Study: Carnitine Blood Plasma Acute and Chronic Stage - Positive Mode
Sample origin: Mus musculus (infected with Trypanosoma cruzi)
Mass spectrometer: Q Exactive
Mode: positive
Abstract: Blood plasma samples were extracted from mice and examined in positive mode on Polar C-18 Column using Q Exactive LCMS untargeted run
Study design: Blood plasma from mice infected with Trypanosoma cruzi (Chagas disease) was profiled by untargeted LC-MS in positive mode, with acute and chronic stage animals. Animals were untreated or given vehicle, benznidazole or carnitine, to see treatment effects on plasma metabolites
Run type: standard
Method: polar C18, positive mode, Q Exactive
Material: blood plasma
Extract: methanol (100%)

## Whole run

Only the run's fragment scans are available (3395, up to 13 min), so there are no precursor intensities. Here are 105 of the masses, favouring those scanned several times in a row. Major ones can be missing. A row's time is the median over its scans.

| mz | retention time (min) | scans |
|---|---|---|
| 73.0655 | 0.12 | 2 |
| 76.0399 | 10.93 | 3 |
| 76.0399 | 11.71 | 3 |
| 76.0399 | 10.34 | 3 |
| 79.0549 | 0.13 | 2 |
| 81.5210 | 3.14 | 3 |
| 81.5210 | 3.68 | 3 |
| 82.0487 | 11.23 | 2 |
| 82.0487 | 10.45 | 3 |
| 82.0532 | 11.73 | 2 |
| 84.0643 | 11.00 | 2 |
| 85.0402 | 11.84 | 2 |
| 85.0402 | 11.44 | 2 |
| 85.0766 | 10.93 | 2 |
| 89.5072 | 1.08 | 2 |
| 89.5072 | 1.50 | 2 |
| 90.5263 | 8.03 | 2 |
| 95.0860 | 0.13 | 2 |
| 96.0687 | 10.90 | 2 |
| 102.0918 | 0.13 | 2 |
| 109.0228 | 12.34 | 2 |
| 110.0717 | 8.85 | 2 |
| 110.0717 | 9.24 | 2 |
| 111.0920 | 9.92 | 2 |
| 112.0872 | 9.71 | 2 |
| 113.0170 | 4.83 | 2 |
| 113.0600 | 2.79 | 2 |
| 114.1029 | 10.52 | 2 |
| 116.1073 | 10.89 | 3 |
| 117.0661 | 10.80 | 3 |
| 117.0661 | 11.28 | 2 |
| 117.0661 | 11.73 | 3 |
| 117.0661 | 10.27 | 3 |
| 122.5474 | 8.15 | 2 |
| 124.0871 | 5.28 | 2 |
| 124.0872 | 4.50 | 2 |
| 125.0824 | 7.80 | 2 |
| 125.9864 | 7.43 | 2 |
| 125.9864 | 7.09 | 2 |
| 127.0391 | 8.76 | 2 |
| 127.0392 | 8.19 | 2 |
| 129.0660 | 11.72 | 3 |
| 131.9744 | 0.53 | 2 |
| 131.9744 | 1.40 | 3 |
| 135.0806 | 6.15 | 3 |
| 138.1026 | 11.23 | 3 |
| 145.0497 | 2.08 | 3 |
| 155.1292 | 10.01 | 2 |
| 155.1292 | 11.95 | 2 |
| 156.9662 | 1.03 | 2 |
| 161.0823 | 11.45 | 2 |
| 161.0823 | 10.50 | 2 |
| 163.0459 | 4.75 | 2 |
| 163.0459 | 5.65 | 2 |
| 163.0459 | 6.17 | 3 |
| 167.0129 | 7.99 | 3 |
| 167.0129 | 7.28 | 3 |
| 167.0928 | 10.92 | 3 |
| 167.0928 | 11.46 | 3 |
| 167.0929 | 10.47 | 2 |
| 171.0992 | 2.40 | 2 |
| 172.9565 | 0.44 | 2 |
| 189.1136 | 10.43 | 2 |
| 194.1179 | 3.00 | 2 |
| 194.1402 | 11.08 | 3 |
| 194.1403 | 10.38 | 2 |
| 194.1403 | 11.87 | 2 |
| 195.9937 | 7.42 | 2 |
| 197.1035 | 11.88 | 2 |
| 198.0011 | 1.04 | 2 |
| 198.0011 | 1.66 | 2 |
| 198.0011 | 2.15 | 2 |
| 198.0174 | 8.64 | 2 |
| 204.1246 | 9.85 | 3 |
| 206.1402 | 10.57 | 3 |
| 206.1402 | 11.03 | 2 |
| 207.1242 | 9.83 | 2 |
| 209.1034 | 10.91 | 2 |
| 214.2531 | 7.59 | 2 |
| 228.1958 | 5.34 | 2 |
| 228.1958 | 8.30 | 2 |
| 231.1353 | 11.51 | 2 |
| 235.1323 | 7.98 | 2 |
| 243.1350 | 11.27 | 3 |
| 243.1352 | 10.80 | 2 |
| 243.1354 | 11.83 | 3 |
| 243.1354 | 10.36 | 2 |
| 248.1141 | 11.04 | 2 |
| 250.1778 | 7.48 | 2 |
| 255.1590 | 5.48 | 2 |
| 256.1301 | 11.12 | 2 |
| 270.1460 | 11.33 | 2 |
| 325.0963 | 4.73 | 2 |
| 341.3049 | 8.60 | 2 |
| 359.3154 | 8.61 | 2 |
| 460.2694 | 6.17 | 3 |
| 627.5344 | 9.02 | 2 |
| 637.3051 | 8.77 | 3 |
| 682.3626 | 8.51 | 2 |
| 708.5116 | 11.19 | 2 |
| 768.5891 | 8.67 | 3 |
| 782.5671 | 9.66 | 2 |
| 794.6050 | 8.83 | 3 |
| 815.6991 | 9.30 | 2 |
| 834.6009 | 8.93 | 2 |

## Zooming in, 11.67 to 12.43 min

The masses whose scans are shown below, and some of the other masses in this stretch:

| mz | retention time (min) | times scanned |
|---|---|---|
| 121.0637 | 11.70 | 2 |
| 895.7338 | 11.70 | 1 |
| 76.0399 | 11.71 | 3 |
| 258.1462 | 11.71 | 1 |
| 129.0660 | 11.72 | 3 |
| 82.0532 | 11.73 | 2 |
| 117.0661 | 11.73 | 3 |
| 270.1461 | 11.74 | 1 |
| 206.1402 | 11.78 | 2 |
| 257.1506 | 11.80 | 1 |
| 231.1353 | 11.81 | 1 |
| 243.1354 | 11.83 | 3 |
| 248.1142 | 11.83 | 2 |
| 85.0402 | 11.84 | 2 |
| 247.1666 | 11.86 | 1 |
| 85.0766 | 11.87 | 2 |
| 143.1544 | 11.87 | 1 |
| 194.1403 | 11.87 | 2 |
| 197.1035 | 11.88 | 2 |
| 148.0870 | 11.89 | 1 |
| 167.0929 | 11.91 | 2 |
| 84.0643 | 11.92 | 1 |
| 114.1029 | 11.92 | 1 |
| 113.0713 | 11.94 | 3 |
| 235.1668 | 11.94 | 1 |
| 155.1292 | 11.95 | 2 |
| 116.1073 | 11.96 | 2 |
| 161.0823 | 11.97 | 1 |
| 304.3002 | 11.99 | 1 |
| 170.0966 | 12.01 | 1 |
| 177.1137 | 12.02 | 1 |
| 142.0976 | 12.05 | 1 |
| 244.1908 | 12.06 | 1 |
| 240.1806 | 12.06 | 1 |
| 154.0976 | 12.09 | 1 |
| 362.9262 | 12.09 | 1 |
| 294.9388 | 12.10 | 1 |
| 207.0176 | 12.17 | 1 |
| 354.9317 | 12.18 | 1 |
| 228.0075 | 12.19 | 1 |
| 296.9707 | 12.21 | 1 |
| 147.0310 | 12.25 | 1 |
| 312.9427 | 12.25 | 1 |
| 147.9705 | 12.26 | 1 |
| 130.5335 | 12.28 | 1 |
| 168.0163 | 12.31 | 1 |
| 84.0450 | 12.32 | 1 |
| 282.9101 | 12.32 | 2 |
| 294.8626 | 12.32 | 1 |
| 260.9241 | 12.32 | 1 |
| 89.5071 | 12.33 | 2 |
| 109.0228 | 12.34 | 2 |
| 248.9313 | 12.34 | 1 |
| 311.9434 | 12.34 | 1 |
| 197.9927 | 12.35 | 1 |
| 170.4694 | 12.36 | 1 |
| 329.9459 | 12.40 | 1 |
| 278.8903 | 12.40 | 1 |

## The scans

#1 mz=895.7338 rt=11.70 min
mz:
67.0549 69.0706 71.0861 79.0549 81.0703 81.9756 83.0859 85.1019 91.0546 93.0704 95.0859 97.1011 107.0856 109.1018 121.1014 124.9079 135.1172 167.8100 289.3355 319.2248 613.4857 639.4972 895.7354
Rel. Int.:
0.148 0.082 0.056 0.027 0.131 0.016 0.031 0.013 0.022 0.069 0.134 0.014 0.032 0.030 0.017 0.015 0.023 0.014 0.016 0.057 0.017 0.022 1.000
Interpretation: Ion formula probably C55H100NaO7+.

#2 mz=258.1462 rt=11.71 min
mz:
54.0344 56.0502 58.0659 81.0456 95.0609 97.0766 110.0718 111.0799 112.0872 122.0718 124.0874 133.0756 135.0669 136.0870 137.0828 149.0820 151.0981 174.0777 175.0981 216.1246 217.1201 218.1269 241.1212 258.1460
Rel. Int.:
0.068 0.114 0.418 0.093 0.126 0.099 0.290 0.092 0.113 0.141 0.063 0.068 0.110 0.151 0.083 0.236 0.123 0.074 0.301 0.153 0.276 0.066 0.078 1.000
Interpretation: Ion formula probably C12H16N7+.

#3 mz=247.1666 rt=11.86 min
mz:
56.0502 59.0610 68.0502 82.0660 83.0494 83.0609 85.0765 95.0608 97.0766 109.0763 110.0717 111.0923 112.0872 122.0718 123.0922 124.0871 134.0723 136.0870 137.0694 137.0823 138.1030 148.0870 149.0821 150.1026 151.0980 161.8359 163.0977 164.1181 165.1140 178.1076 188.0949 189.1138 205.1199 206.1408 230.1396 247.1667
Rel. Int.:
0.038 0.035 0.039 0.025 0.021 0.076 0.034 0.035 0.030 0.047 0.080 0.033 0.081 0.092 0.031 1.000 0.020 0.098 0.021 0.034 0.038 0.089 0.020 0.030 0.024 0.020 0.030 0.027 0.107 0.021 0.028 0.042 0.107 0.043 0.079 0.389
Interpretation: Ion formula probably C12H19N6+.

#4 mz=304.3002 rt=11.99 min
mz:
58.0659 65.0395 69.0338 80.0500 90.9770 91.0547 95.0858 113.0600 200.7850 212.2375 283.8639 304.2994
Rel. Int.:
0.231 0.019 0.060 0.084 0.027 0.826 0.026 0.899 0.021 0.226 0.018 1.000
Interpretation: [M]+ of C21H38N; a weak lead is Benzododecinium, CCCCCCCCCCCC[N+](C)(C)Cc1ccccc1 or something close to it. Likely class: Benzene and substituted derivatives.

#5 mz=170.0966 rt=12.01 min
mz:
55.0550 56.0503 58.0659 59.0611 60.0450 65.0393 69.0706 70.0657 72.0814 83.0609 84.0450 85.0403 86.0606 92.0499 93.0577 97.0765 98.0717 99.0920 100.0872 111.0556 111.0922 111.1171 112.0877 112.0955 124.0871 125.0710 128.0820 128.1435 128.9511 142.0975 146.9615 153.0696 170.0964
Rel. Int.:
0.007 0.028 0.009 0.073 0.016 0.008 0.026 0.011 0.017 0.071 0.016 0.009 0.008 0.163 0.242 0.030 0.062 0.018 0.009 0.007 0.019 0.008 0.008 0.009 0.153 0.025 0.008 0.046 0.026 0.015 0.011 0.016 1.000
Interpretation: Composition C12H12N+; not identified further.

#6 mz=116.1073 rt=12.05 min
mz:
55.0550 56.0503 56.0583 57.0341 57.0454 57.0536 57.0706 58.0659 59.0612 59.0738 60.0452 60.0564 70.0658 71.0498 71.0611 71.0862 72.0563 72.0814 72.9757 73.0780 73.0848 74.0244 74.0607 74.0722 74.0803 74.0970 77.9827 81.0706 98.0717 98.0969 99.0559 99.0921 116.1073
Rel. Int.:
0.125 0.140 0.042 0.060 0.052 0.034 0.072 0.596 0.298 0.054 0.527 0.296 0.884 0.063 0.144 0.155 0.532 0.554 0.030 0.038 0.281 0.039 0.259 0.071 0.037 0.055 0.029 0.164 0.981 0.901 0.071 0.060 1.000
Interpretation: Composition C6H14NO+; not identified further.

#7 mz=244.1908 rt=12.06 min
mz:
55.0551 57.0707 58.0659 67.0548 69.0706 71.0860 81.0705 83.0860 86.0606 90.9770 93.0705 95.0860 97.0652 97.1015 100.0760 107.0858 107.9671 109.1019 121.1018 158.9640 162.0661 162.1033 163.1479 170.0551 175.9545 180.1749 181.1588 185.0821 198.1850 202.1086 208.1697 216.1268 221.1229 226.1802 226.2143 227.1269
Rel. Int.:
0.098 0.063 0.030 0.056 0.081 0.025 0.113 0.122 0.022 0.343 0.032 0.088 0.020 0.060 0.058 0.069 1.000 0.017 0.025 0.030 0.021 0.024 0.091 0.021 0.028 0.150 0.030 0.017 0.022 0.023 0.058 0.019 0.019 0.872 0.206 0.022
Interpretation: C13H26NO3+; most likely C13H25NO3 as [M+H]+. No structure assigned.

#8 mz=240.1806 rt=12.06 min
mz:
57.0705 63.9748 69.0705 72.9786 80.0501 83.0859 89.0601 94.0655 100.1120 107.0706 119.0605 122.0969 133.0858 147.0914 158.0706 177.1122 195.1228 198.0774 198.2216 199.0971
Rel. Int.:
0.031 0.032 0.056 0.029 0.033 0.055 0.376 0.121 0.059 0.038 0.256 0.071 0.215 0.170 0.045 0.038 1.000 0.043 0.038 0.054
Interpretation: C10H26NO5+; most likely C10H22O5 as [M+NH4]+. No structure assigned. Likely class: Organooxygen compounds. This scan alone may not settle the call.
Possible structures for C10H22O5 [M+NH4]+ (probability): 46% 3,6,9,12-Tetraoxatetradecan-1-ol, CCOCCOCCOCCOCCO; 54% other

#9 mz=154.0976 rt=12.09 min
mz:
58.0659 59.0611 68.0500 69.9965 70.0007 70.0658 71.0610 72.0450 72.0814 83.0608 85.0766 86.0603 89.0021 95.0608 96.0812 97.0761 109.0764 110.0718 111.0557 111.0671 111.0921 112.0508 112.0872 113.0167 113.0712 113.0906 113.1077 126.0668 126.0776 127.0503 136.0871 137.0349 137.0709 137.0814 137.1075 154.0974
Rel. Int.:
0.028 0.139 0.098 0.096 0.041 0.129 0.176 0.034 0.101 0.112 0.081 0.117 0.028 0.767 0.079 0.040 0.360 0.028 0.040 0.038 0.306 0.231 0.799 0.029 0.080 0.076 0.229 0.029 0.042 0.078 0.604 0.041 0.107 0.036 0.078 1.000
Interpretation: [M+H]+ of C7H11N3O; best candidate, uncertain: N-Acetylhistamine, CC(=O)NCCc1c[nH]cn1.
Possible structures for C7H11N3O [M+H]+ (probability): 58% N-Acetylhistamine, CC(=O)NCCc1c[nH]cn1; 42% other

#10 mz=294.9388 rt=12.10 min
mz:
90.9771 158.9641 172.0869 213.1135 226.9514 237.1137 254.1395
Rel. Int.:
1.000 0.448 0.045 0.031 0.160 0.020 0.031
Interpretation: Likely salt cluster ion.

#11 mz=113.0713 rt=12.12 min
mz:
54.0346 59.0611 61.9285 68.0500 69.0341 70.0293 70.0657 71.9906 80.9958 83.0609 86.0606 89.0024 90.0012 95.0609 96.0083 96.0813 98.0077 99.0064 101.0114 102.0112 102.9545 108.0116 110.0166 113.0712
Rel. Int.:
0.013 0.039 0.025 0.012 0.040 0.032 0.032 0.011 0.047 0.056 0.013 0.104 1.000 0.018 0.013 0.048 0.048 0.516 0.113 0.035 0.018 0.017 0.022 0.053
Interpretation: Composition C5H9N2O+; not identified further. This scan alone may not settle the call. Some main peaks are unassigned, so the spectrum may be mixed.

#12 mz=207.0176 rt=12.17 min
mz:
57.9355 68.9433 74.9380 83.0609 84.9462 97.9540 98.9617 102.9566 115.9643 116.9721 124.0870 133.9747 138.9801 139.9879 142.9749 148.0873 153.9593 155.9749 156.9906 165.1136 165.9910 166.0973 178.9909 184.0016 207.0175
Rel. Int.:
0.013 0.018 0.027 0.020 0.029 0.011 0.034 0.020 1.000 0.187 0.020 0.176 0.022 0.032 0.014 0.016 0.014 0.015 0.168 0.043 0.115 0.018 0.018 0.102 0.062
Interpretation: Likely inorganic or metal-containing ion.

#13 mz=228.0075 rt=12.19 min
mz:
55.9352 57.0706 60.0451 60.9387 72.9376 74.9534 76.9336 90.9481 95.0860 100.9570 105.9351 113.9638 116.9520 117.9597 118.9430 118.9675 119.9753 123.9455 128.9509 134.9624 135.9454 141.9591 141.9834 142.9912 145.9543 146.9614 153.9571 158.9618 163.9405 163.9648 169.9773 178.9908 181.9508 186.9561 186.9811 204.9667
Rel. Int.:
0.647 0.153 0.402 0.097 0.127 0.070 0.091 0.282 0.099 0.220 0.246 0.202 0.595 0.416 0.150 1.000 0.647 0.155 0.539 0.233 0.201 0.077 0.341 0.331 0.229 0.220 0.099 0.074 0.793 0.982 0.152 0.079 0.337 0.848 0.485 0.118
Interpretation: Likely inorganic or metal-containing ion.

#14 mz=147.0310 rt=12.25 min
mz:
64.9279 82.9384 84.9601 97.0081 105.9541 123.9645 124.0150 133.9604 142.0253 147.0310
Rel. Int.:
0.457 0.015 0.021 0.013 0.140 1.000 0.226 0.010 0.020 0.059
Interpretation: Likely inorganic or metal-containing ion.

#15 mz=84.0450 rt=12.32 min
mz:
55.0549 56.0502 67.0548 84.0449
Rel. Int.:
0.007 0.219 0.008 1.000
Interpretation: C4H6NO+; most likely C4H5NO as [M+H]+. No structure assigned.

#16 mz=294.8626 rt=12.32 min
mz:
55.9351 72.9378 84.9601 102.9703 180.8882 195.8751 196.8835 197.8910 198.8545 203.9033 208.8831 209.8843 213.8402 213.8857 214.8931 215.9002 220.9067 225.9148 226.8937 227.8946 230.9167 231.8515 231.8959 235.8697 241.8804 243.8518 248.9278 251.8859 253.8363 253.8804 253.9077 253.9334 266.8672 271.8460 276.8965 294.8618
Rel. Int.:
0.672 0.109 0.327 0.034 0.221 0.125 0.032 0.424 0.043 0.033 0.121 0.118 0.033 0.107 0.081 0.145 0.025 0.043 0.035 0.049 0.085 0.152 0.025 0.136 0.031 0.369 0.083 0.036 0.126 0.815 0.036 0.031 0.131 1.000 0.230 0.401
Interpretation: Likely inorganic or metal-containing ion.

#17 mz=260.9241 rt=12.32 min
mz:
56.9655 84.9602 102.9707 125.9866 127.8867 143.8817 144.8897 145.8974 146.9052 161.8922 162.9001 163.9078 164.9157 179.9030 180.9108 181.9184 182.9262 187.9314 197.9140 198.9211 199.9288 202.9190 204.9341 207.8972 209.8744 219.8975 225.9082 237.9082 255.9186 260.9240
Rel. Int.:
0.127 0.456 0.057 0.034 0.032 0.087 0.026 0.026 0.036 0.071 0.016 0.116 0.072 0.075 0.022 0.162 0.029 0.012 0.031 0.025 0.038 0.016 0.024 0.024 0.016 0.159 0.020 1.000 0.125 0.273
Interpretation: Likely inorganic or metal-containing ion.

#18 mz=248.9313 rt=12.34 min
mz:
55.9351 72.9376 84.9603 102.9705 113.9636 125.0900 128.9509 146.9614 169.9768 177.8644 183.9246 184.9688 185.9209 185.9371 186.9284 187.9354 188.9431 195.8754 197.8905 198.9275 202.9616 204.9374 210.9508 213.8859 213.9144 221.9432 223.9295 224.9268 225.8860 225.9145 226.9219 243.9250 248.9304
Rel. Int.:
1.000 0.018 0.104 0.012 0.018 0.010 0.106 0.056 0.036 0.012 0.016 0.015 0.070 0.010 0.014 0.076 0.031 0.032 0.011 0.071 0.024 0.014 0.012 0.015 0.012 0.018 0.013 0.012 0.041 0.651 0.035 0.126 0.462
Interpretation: Likely inorganic or metal-containing ion.

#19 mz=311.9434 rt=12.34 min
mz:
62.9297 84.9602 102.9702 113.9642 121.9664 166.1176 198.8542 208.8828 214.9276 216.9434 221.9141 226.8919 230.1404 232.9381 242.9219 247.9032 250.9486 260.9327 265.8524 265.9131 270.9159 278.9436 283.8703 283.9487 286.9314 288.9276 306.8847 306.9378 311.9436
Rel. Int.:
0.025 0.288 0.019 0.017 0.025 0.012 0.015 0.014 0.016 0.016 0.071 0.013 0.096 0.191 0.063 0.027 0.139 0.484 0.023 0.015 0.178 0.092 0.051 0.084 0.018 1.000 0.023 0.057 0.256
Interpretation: Likely inorganic or metal-containing ion.

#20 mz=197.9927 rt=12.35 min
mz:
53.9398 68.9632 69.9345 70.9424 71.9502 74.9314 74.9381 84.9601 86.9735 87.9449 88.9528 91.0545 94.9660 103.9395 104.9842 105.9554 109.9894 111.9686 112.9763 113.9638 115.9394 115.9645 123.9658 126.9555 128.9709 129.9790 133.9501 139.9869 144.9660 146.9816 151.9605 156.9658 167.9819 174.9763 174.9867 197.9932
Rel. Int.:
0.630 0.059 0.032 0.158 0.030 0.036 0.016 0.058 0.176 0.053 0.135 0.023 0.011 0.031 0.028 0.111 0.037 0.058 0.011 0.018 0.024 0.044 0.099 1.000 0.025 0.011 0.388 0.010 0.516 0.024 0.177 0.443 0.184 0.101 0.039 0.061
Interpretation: Likely inorganic or metal-containing ion.

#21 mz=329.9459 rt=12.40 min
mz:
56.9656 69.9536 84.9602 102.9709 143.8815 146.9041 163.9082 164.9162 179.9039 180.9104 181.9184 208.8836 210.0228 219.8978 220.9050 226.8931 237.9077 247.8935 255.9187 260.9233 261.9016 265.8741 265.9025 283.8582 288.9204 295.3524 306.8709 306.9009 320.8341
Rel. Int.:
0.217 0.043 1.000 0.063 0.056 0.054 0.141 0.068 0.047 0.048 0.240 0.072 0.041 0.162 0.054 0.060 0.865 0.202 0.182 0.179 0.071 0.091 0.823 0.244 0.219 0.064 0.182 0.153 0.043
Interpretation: Likely inorganic or metal-containing ion.

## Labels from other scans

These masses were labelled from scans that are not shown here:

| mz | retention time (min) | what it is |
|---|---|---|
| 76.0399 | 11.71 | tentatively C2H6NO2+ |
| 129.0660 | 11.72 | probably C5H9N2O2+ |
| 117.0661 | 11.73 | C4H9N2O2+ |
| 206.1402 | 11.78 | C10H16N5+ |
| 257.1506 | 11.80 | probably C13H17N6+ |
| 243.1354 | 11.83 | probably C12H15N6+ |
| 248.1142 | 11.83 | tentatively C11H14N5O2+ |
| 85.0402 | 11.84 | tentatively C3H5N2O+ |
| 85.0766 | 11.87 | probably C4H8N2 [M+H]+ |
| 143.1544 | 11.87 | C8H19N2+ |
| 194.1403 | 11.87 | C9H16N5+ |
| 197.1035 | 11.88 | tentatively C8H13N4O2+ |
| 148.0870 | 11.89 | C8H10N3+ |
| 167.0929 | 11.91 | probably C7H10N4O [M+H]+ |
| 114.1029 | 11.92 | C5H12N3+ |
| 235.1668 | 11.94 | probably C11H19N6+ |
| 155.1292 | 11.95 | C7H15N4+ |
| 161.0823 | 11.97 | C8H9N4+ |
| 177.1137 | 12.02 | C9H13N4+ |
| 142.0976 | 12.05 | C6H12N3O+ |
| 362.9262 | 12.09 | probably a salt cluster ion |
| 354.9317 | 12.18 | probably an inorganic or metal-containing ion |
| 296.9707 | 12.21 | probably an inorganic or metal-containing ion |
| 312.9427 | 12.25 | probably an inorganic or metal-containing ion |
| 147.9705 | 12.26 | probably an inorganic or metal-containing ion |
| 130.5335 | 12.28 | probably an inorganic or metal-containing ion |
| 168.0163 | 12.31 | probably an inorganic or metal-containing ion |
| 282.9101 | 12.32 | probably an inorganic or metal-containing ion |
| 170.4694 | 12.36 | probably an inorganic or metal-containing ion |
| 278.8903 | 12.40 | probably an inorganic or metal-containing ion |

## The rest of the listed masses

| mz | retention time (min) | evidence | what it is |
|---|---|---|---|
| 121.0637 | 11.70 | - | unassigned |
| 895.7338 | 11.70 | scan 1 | tentatively C55H100NaO7+ |
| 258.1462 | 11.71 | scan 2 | tentatively C12H16N7+ |
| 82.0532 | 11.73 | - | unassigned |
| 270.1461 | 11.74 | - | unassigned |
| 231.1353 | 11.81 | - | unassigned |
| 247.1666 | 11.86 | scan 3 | tentatively C12H19N6+ |
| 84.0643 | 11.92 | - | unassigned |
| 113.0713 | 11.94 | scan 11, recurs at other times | probably C5H9N2O+ (the spectrum may be mixed) (perhaps background, or a peak's tail) |
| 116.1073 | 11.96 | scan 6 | C6H14NO+ |
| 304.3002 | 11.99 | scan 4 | tentatively Benzododecinium or an isomer, C21H38N [M]+, usually a lab contaminant |
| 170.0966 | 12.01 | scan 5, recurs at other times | probably C12H12N+ (perhaps background, or a peak's tail) |
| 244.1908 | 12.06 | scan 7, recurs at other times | probably C13H25NO3 [M+H]+ (perhaps background, or a peak's tail) |
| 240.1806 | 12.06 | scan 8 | probably C10H22O5 [M+NH4]+ |
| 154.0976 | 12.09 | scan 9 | tentatively N-Acetylhistamine, C7H11N3O [M+H]+ |
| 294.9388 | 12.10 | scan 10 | probably a salt cluster ion |
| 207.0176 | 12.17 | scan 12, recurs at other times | probably an inorganic or metal-containing ion (perhaps background, or a peak's tail) |
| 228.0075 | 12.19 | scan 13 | probably an inorganic or metal-containing ion |
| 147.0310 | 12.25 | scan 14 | probably an inorganic or metal-containing ion |
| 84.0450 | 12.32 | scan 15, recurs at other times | probably C4H5NO [M+H]+ (perhaps background, or a peak's tail) |
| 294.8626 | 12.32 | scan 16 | probably an inorganic or metal-containing ion |
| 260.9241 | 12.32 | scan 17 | probably an inorganic or metal-containing ion |
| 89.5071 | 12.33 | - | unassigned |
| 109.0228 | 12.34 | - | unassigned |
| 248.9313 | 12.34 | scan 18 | probably an inorganic or metal-containing ion |
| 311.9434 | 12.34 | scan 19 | probably an inorganic or metal-containing ion |
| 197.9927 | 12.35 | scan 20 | probably an inorganic or metal-containing ion |
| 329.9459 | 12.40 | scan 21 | probably an inorganic or metal-containing ion |